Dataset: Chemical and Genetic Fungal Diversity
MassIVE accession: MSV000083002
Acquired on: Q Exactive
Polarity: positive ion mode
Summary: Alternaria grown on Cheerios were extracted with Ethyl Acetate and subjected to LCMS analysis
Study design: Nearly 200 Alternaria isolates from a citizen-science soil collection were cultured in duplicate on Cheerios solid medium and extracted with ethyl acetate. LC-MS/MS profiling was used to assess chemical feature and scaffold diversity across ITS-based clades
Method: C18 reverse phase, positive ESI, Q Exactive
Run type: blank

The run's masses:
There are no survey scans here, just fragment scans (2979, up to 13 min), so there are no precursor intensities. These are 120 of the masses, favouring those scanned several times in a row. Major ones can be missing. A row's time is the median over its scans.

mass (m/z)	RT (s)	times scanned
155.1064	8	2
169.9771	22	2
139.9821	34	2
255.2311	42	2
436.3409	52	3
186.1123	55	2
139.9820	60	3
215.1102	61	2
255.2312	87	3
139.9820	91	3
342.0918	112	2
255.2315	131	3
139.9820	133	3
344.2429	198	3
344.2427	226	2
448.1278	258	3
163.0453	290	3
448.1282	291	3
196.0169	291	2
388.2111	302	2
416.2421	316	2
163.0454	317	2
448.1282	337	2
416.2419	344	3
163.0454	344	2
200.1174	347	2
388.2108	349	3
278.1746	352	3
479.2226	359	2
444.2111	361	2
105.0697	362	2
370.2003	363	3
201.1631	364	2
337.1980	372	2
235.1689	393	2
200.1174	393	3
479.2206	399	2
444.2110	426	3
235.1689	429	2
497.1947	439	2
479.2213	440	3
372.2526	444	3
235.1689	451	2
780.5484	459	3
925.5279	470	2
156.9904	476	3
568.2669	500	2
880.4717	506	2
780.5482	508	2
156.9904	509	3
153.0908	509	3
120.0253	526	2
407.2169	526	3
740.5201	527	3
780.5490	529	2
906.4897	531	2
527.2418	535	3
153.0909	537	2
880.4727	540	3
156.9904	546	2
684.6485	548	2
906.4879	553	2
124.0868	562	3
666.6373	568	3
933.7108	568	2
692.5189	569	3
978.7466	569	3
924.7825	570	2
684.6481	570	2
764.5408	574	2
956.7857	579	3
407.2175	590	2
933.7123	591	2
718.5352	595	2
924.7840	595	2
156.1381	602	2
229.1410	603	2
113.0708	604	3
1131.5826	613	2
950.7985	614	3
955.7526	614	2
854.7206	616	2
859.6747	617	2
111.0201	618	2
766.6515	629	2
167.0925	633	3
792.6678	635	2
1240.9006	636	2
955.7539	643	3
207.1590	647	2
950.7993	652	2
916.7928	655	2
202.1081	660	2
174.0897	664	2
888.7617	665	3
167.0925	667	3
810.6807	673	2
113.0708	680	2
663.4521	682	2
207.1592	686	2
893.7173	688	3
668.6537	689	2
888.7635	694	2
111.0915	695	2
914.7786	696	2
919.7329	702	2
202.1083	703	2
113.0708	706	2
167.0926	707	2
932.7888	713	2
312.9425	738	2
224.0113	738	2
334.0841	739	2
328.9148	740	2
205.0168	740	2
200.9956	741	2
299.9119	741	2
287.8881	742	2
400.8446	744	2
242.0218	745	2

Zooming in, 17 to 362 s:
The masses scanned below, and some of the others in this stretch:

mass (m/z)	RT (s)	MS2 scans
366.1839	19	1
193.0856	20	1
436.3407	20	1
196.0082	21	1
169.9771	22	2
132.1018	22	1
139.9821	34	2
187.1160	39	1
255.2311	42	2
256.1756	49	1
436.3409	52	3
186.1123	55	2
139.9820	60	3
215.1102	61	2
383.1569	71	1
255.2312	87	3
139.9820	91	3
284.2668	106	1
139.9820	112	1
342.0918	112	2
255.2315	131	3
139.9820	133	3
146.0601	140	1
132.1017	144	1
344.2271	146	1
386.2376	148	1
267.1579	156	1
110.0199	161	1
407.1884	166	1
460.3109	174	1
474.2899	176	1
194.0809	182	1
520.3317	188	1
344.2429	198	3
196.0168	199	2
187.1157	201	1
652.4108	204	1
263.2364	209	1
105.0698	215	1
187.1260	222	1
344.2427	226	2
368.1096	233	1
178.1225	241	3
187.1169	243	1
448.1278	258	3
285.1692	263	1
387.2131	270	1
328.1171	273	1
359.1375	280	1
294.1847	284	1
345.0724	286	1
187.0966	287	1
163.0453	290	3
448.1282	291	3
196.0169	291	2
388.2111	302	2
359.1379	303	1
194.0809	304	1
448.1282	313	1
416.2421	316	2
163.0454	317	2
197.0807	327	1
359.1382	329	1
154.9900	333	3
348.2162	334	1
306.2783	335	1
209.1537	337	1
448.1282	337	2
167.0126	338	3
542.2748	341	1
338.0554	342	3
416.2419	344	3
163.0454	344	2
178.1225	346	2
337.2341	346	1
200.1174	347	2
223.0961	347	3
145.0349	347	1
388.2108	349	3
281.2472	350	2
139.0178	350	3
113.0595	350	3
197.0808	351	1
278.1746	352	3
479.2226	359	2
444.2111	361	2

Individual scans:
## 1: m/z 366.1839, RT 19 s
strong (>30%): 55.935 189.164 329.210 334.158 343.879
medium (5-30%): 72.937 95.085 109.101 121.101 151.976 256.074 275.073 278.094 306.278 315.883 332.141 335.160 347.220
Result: Losses from the precursor: CH4O to 334.158. Fragments with one fitting formula: 121.101 C9H13+, 109.101 C8H13+, 95.085 C7H11+.

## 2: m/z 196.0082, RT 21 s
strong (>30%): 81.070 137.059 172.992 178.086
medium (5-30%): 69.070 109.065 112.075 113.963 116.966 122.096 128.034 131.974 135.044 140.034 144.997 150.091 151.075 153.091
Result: No annotation.

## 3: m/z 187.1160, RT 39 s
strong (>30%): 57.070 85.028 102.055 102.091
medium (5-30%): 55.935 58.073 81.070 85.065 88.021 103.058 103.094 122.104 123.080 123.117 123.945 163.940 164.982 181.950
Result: Ion formula C9H16NO3+; adduct and structure open. The selected precursor is its M+1 isotope peak.

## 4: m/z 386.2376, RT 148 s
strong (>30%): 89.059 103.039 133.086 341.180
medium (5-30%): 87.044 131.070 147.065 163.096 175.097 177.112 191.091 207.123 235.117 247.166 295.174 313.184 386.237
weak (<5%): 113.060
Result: Ion C16H36NO9+, likely [M+NH4]+ of C16H32O9; structure open.
Ranked candidates for C16H32O9 [M+NH4]+:
  CCOC(=O)COCCOCCOCCOCCOCCOCCO 0.14
  something else 0.86
Peak assignments:
  m/z 386.237 precursor
  m/z 341.180 C14H29O9+ (loss of C2H7N)
  m/z 313.184 C13H29O8+ (loss of C3H7NO)
  m/z 295.174 C13H27O7+ (loss of C3H9NO2)
  m/z 207.123 C9H19O5+
  m/z 191.091 C8H15O5+
  m/z 177.112 C8H17O4+
  m/z 175.097 C8H15O4+
  m/z 163.096 C7H15O4+
  m/z 147.065 C6H11O4+
  m/z 133.086 C6H13O3+
  m/z 131.070 C6H11O3+
  m/z 113.060 C6H9O2+
  m/z 103.039 C4H7O3+
  m/z 89.059 C4H9O2+
  m/z 87.044 C4H7O2+

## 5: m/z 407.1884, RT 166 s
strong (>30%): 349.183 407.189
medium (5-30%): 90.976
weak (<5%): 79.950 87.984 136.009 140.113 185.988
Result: Ion formula probably C16H32NaO10+. A better scan would help confirm this.
Peak assignments:
  m/z 407.189 precursor
  m/z 349.183 C14H30NaO8+ (loss of C2H2O2)

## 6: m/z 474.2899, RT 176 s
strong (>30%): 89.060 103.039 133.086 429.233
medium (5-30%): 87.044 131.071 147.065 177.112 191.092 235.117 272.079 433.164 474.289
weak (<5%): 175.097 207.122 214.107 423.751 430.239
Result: Ion C20H44NO11+, likely [M+NH4]+ of C20H40O11; structure open.
Ranked candidates for C20H40O11 [M+NH4]+:
  CCOC(=O)COCCOCCOCCOCCOCCOCCOCCOCCO (in silico) 0.19
  something else 0.81
Peak assignments:
  m/z 474.289 precursor
  m/z 429.233 C18H37O11+ (loss of C2H7N)
  m/z 235.117 C10H19O6+
  m/z 207.122 C9H19O5+
  m/z 191.092 C8H15O5+
  m/z 177.112 C8H17O4+
  m/z 147.065 C6H11O4+
  m/z 133.086 C6H13O3+
  m/z 131.071 C6H11O3+
  m/z 103.039 C4H7O3+
  m/z 89.060 C4H9O2+
  m/z 87.044 C4H7O2+

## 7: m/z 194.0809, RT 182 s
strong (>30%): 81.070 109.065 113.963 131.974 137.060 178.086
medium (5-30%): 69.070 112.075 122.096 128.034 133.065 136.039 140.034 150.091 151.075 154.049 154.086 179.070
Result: Ion formula C10H12NO3+; adduct and structure open. A better scan would help confirm this.
Peak assignments:
  m/z 154.049 C7H8NO3+ (loss of C3H4)
  m/z 151.075 C9H11O2+ (loss of HNCO)
  m/z 150.091 C9H12NO+ (loss of CO2)
  m/z 140.034 C6H6NO3+ (loss of C4H6)
  m/z 137.060 C8H9O2+ (loss of C2H3NO)
  m/z 136.039 C7H6NO2+ (loss of C3H6O)
  m/z 133.065 C9H9O+ (loss of CH3NO2)
  m/z 128.034 C5H6NO3+ (loss of C5H6)
  m/z 122.096 C8H12N+ (loss of C2O3)
  m/z 112.075 C6H10NO+ (loss of C4H2O2)
  m/z 109.065 C7H9O+ (loss of C3H3NO2)
  m/z 81.070 C6H9+
  m/z 69.070 C5H9+

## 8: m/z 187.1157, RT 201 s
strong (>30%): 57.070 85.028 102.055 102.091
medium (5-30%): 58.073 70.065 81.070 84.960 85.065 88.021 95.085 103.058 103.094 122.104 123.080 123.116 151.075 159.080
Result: Ion C9H16NO3+, likely [M+H]+ of C9H15NO3; structure open. The selected precursor is its M+1 isotope peak.

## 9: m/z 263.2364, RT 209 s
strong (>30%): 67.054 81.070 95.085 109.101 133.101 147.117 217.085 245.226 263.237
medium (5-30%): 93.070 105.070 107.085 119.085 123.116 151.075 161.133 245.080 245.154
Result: Ion formula C18H31O+; adduct and structure open. Likely class: Fatty Acyls.
Peak assignments:
  m/z 263.237 precursor
  m/z 245.226 C18H29+ (loss of H2O)
  m/z 161.133 C12H17+
  m/z 147.117 C11H15+
  m/z 133.101 C10H13+
  m/z 123.116 C9H15+
  m/z 119.085 C9H11+
  m/z 109.101 C8H13+
  m/z 107.085 C8H11+
  m/z 105.070 C8H9+
  m/z 95.085 C7H11+
  m/z 93.070 C7H9+
  m/z 81.070 C6H9+
  m/z 67.054 C5H7+

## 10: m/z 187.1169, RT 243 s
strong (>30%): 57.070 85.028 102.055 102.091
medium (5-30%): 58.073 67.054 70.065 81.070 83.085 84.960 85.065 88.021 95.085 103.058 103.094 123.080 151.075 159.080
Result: Fragments with one fitting formula: 102.091 C5H12NO+, 102.055 C4H8NO2+, 85.065 C5H9O+, 83.085 C6H11+, 81.070 C6H9+, 67.054 C5H7+, 57.070 C4H9+.

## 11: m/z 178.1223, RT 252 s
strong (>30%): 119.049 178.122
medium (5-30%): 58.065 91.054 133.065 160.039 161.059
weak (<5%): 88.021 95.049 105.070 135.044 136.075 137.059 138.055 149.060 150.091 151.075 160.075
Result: Ion C11H16NO+, likely [M+H]+ of C11H15NO; structure open.
Peak assignments:
  m/z 178.122 precursor
  m/z 150.091 C9H12NO+ (loss of C2H4)
  m/z 136.075 C8H10NO+ (loss of C3H6)
  m/z 133.065 C9H9O+ (loss of C2H7N)
  m/z 119.049 C8H7O+ (loss of C3H9N)
  m/z 105.070 C8H9+ (loss of C3H7NO)
  m/z 95.049 C6H7O+ (loss of C5H9N)
  m/z 91.054 C7H7+ (loss of C4H9NO)
  m/z 58.065 C3H8N+

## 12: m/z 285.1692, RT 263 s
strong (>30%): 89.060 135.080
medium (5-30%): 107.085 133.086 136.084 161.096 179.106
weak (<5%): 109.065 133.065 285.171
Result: Ion C15H25O5+, likely [M+H]+ of C15H24O5; structure open. Likely class: Phenol ethers.
Ranked candidates for C15H24O5 [M+H]+:
  CC1=CC2OCCOCCOCCOCCOC2C=C1 0.14
  2-[2-[2-[2-(3-methylphenoxy)ethoxy]ethoxy]ethoxy]ethanol, Cc1cccc(OCCOCCOCCOCCO)c1 0.11
  2-[2-[2-[2-(4-methylphenoxy)ethoxy]ethoxy]ethoxy]ethanol, Cc1ccc(OCCOCCOCCOCCO)cc1 0.11
  something else 0.64
Peak assignments:
  m/z 285.171 precursor
  m/z 179.106 C11H15O2+
  m/z 135.080 C9H11O+
  m/z 133.086 C6H13O3+
  m/z 109.065 C7H9O+
  m/z 107.085 C8H11+
  m/z 89.060 C4H9O2+

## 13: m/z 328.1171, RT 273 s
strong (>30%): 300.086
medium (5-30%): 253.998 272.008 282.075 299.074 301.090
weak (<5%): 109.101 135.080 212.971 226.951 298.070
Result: Ion C18H18NO5+, likely [M+H]+ of C18H17NO5; structure open.
Peak assignments:
  m/z 300.086 C16H14NO5+ (loss of C2H4)
  m/z 282.075 C16H12NO4+ (loss of C2H6O)

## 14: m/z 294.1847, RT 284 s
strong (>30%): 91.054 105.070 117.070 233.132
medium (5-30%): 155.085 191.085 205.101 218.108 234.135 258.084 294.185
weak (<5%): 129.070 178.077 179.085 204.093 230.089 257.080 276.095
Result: Ion formula C20H24NO+; adduct and structure open. Likely class: Dibenzocycloheptenes.
Peak assignments:
  m/z 294.185 precursor
  m/z 233.132 C18H17+ (loss of C2H7NO)
  m/z 218.108 C17H14+•
  m/z 205.101 C16H13+ (loss of C4H11NO)
  m/z 191.085 C15H11+
  m/z 179.085 C14H11+
  m/z 155.085 C12H11+
  m/z 117.070 C9H9+
  m/z 105.070 C8H9+
  m/z 91.054 C7H7+

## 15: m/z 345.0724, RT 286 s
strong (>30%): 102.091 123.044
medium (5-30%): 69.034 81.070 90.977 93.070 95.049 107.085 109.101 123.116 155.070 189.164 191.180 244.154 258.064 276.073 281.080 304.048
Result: Ion formula probably C15H18ClO7+. This ion alone may not settle the call.

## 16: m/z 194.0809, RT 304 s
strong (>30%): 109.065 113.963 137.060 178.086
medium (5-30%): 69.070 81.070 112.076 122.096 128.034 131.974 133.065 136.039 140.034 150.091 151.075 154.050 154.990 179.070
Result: Ion formula C10H12NO3+; adduct and structure open.
Peak assignments:
  m/z 154.050 C7H8NO3+ (loss of C3H4)
  m/z 151.075 C9H11O2+ (loss of HNCO)
  m/z 150.091 C9H12NO+ (loss of CO2)
  m/z 140.034 C6H6NO3+ (loss of C4H6)
  m/z 137.060 C8H9O2+ (loss of C2H3NO)
  m/z 136.039 C7H6NO2+ (loss of C3H6O)
  m/z 133.065 C9H9O+ (loss of CH3NO2)
  m/z 128.034 C5H6NO3+ (loss of C5H6)
  m/z 122.096 C8H12N+ (loss of C2O3)
  m/z 112.076 C6H10NO+ (loss of C4H2O2)
  m/z 109.065 C7H9O+ (loss of C3H3NO2)
  m/z 81.070 C6H9+
  m/z 69.070 C5H9+

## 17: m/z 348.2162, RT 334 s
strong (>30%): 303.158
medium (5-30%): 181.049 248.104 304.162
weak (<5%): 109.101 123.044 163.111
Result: Ion formula C20H30NO4+; adduct and structure open.
Peak assignments:
  m/z 303.158 C18H23O4+ (loss of C2H7N)
  m/z 248.104 C14H16O4+•
  m/z 181.049 C9H9O4+
  m/z 163.111 C11H15O+

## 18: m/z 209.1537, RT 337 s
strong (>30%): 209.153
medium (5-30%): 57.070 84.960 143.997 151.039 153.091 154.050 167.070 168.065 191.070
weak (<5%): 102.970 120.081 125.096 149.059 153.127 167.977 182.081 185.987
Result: Losses from the precursor: C4H8 to 153.091. Fragments with one fitting formula: 153.127 C10H17O+, 125.096 C8H13O+, 57.070 C4H9+.

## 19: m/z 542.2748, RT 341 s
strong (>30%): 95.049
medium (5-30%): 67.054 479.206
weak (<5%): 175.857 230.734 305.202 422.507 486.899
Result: Fragments with one fitting formula: 95.049 C6H7O+, 67.054 C5H7+. Tentative formulas, best first: C30H40NO8+ 0.28.

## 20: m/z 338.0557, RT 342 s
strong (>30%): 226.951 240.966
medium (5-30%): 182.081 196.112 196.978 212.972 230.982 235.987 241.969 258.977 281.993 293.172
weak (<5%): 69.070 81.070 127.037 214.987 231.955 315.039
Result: Reads as inorganic or metal-containing ion.

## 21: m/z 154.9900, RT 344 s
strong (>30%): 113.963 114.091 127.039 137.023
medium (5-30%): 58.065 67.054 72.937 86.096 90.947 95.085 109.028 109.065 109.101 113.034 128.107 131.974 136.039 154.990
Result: Probably not a sample metabolite as such: iron adduct ion, FeC4H7N2O+. A better scan would help confirm this.

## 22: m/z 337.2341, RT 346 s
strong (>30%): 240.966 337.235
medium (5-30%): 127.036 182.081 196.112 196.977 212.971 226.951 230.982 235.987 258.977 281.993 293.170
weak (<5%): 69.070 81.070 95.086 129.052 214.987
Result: Ion formula probably C18H34NaO4+.

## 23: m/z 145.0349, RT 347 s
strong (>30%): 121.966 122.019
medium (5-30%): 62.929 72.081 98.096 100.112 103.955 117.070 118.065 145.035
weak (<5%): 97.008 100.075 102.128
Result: No annotation.

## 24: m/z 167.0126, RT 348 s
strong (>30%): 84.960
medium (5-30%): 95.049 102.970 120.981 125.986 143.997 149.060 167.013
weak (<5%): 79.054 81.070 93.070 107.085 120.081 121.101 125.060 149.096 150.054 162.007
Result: Reads as inorganic or metal-containing ion.

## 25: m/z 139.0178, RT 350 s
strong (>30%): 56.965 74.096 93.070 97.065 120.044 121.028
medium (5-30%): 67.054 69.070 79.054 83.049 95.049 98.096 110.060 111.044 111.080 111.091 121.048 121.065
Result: Probably not a sample metabolite as such: calcium adduct ion, CaC4H7N2O+. A better scan would help confirm this.

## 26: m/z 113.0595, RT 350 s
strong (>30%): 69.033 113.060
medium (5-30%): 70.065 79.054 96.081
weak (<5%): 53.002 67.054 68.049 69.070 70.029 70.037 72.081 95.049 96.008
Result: Tentatively (Hydroxyethyl)methacrylate, C=C(C)C(=O)OCCO (C6H10O3, [M+H-H2O]+).
Ranked candidates for C6H10O3 [M+H-H2O]+:
  (Hydroxyethyl)methacrylate, C=C(C)C(=O)OCCO 0.67
  something else 0.33
Peak assignments:
  m/z 113.060 precursor
  m/z 69.070 C5H9+ (loss of CO2)
  m/z 69.033 C4H5O+ (loss of C2H4O)

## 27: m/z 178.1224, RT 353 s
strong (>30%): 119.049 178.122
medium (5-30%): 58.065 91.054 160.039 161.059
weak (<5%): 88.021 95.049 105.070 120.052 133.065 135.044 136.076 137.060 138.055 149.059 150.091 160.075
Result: Ion C11H16NO+, likely [M+H]+ of C11H15NO; structure open.
Peak assignments:
  m/z 178.122 precursor
  m/z 150.091 C9H12NO+ (loss of C2H4)
  m/z 136.076 C8H10NO+ (loss of C3H6)
  m/z 133.065 C9H9O+ (loss of C2H7N)
  m/z 119.049 C8H7O+ (loss of C3H9N)
  m/z 105.070 C8H9+ (loss of C3H7NO)
  m/z 95.049 C6H7O+ (loss of C5H9N)
  m/z 91.054 C7H7+ (loss of C4H9NO)
  m/z 58.065 C3H8N+

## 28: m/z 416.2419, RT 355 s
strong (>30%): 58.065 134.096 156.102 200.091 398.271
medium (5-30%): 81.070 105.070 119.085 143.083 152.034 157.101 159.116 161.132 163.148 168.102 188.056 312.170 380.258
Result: Ion C24H34NO5+, likely [M+H]+ of C24H33NO5; structure open. A better scan would help confirm this.
Peak assignments:
  m/z 312.170 C20H24O3+•
  m/z 200.091 C9H14NO4+
  m/z 188.056 C7H10NO5+
  m/z 168.102 C9H14NO2+
  m/z 163.148 C12H19+
  m/z 161.132 C12H17+
  m/z 159.116 C12H15+
  m/z 157.101 C12H13+
  m/z 156.102 C8H14NO2+
  m/z 152.034 C7H6NO3+
  m/z 134.096 C9H12N+
  m/z 119.085 C9H11+
  m/z 105.070 C8H9+
  m/z 81.070 C6H9+
  m/z 58.065 C3H8N+

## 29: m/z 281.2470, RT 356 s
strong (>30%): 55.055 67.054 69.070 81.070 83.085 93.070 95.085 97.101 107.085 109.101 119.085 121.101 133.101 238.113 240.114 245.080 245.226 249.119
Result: Ion formula C18H33O2+; adduct and structure open.
Peak assignments:
  m/z 245.226 C18H29+ (loss of 2 H2O)
  m/z 133.101 C10H13+
  m/z 121.101 C9H13+
  m/z 119.085 C9H11+
  m/z 109.101 C8H13+
  m/z 107.085 C8H11+
  m/z 97.101 C7H13+
  m/z 95.085 C7H11+
  m/z 93.070 C7H9+
  m/z 83.085 C6H11+
  m/z 81.070 C6H9+
  m/z 69.070 C5H9+
  m/z 67.054 C5H7+
  m/z 55.055 C4H7+

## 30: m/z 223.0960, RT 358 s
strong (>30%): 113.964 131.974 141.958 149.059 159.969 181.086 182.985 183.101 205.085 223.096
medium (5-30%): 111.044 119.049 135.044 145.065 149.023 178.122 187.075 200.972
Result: Ion C12H15O4+, likely [M+H]+ of C12H14O4; structure open.

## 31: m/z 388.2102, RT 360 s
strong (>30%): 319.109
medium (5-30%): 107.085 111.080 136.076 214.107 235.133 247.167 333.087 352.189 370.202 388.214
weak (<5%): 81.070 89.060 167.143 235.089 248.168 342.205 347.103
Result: Ion formula probably C22H30NO5+. Much of the strong signal is not assigned to this ion.

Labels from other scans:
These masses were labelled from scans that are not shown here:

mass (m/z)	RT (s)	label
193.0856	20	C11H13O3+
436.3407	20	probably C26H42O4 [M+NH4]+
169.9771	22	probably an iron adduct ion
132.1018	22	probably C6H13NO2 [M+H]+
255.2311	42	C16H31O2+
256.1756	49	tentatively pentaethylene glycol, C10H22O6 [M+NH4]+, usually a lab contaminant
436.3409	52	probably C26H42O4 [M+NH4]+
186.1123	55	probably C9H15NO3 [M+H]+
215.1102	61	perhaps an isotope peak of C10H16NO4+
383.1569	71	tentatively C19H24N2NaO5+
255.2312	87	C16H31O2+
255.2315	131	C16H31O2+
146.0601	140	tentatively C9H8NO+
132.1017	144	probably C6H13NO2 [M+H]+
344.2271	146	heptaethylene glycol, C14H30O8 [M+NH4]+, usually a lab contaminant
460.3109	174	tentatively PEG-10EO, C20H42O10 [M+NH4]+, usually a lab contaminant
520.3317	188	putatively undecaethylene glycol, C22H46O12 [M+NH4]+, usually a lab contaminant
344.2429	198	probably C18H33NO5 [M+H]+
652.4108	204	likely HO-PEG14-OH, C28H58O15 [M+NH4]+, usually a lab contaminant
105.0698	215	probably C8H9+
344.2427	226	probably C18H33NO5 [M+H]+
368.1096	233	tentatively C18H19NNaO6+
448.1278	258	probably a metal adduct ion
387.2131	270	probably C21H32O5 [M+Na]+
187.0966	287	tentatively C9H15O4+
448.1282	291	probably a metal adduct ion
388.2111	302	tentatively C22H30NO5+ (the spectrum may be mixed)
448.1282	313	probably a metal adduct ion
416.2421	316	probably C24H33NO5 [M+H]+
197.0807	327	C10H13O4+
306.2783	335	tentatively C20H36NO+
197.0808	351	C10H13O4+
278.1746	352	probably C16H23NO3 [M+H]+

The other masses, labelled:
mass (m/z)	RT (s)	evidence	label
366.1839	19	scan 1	unlabelled
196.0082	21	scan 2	unlabelled
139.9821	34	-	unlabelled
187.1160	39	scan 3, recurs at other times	perhaps an isotope peak of C9H16NO3+ (perhaps background, or a peak's tail)
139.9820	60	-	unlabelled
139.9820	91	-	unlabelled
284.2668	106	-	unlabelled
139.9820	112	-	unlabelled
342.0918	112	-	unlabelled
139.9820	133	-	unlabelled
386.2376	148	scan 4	probably C16H32O9 [M+NH4]+
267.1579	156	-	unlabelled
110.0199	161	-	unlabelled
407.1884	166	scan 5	tentatively C16H32NaO10+
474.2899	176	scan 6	probably C20H40O11 [M+NH4]+
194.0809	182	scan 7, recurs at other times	probably C10H12NO3+ (perhaps background, or a peak's tail)
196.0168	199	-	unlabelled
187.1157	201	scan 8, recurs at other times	perhaps an isotope peak of C9H16NO3+ (perhaps background, or a peak's tail)
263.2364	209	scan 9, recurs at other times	C18H31O+ (perhaps background, or a peak's tail)
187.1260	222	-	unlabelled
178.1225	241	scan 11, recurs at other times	probably C11H15NO [M+H]+ (perhaps background, or a peak's tail)
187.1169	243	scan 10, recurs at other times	unlabelled (perhaps background, or a peak's tail)
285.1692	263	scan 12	probably C15H24O5 [M+H]+
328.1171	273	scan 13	probably C18H17NO5 [M+H]+
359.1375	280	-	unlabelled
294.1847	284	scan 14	C20H24NO+
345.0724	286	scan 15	tentatively C15H18ClO7+
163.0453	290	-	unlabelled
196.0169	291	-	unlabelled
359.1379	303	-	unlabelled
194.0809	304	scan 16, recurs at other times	C10H12NO3+ (perhaps background, or a peak's tail)
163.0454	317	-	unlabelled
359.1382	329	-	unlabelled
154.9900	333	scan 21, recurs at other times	probably an iron adduct ion (perhaps background, or a peak's tail)
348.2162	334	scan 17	C20H30NO4+
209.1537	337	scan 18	unlabelled
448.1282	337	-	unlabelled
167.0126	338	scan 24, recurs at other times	probably an inorganic or metal-containing ion (perhaps background, or a peak's tail)
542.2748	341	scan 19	unlabelled
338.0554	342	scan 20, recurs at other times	probably an inorganic or metal-containing ion (perhaps background, or a peak's tail)
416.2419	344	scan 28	probably C24H33NO5 [M+H]+
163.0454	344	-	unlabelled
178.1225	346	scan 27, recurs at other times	probably C11H15NO [M+H]+ (perhaps background, or a peak's tail)
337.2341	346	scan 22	tentatively C18H34NaO4+
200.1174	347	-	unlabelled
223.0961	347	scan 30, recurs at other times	probably C12H14O4 [M+H]+ (perhaps background, or a peak's tail)
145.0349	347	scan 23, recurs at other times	unlabelled (perhaps background, or a peak's tail)
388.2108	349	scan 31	tentatively C22H30NO5+ (the spectrum may be mixed)
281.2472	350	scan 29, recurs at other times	C18H33O2+ (perhaps background, or a peak's tail)
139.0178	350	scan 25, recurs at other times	probably a calcium adduct ion (perhaps background, or a peak's tail)
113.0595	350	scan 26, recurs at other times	tentatively (Hydroxyethyl)methacrylate, C6H10O3 [M+H-H2O]+, usually a lab contaminant (perhaps background, or a peak's tail)
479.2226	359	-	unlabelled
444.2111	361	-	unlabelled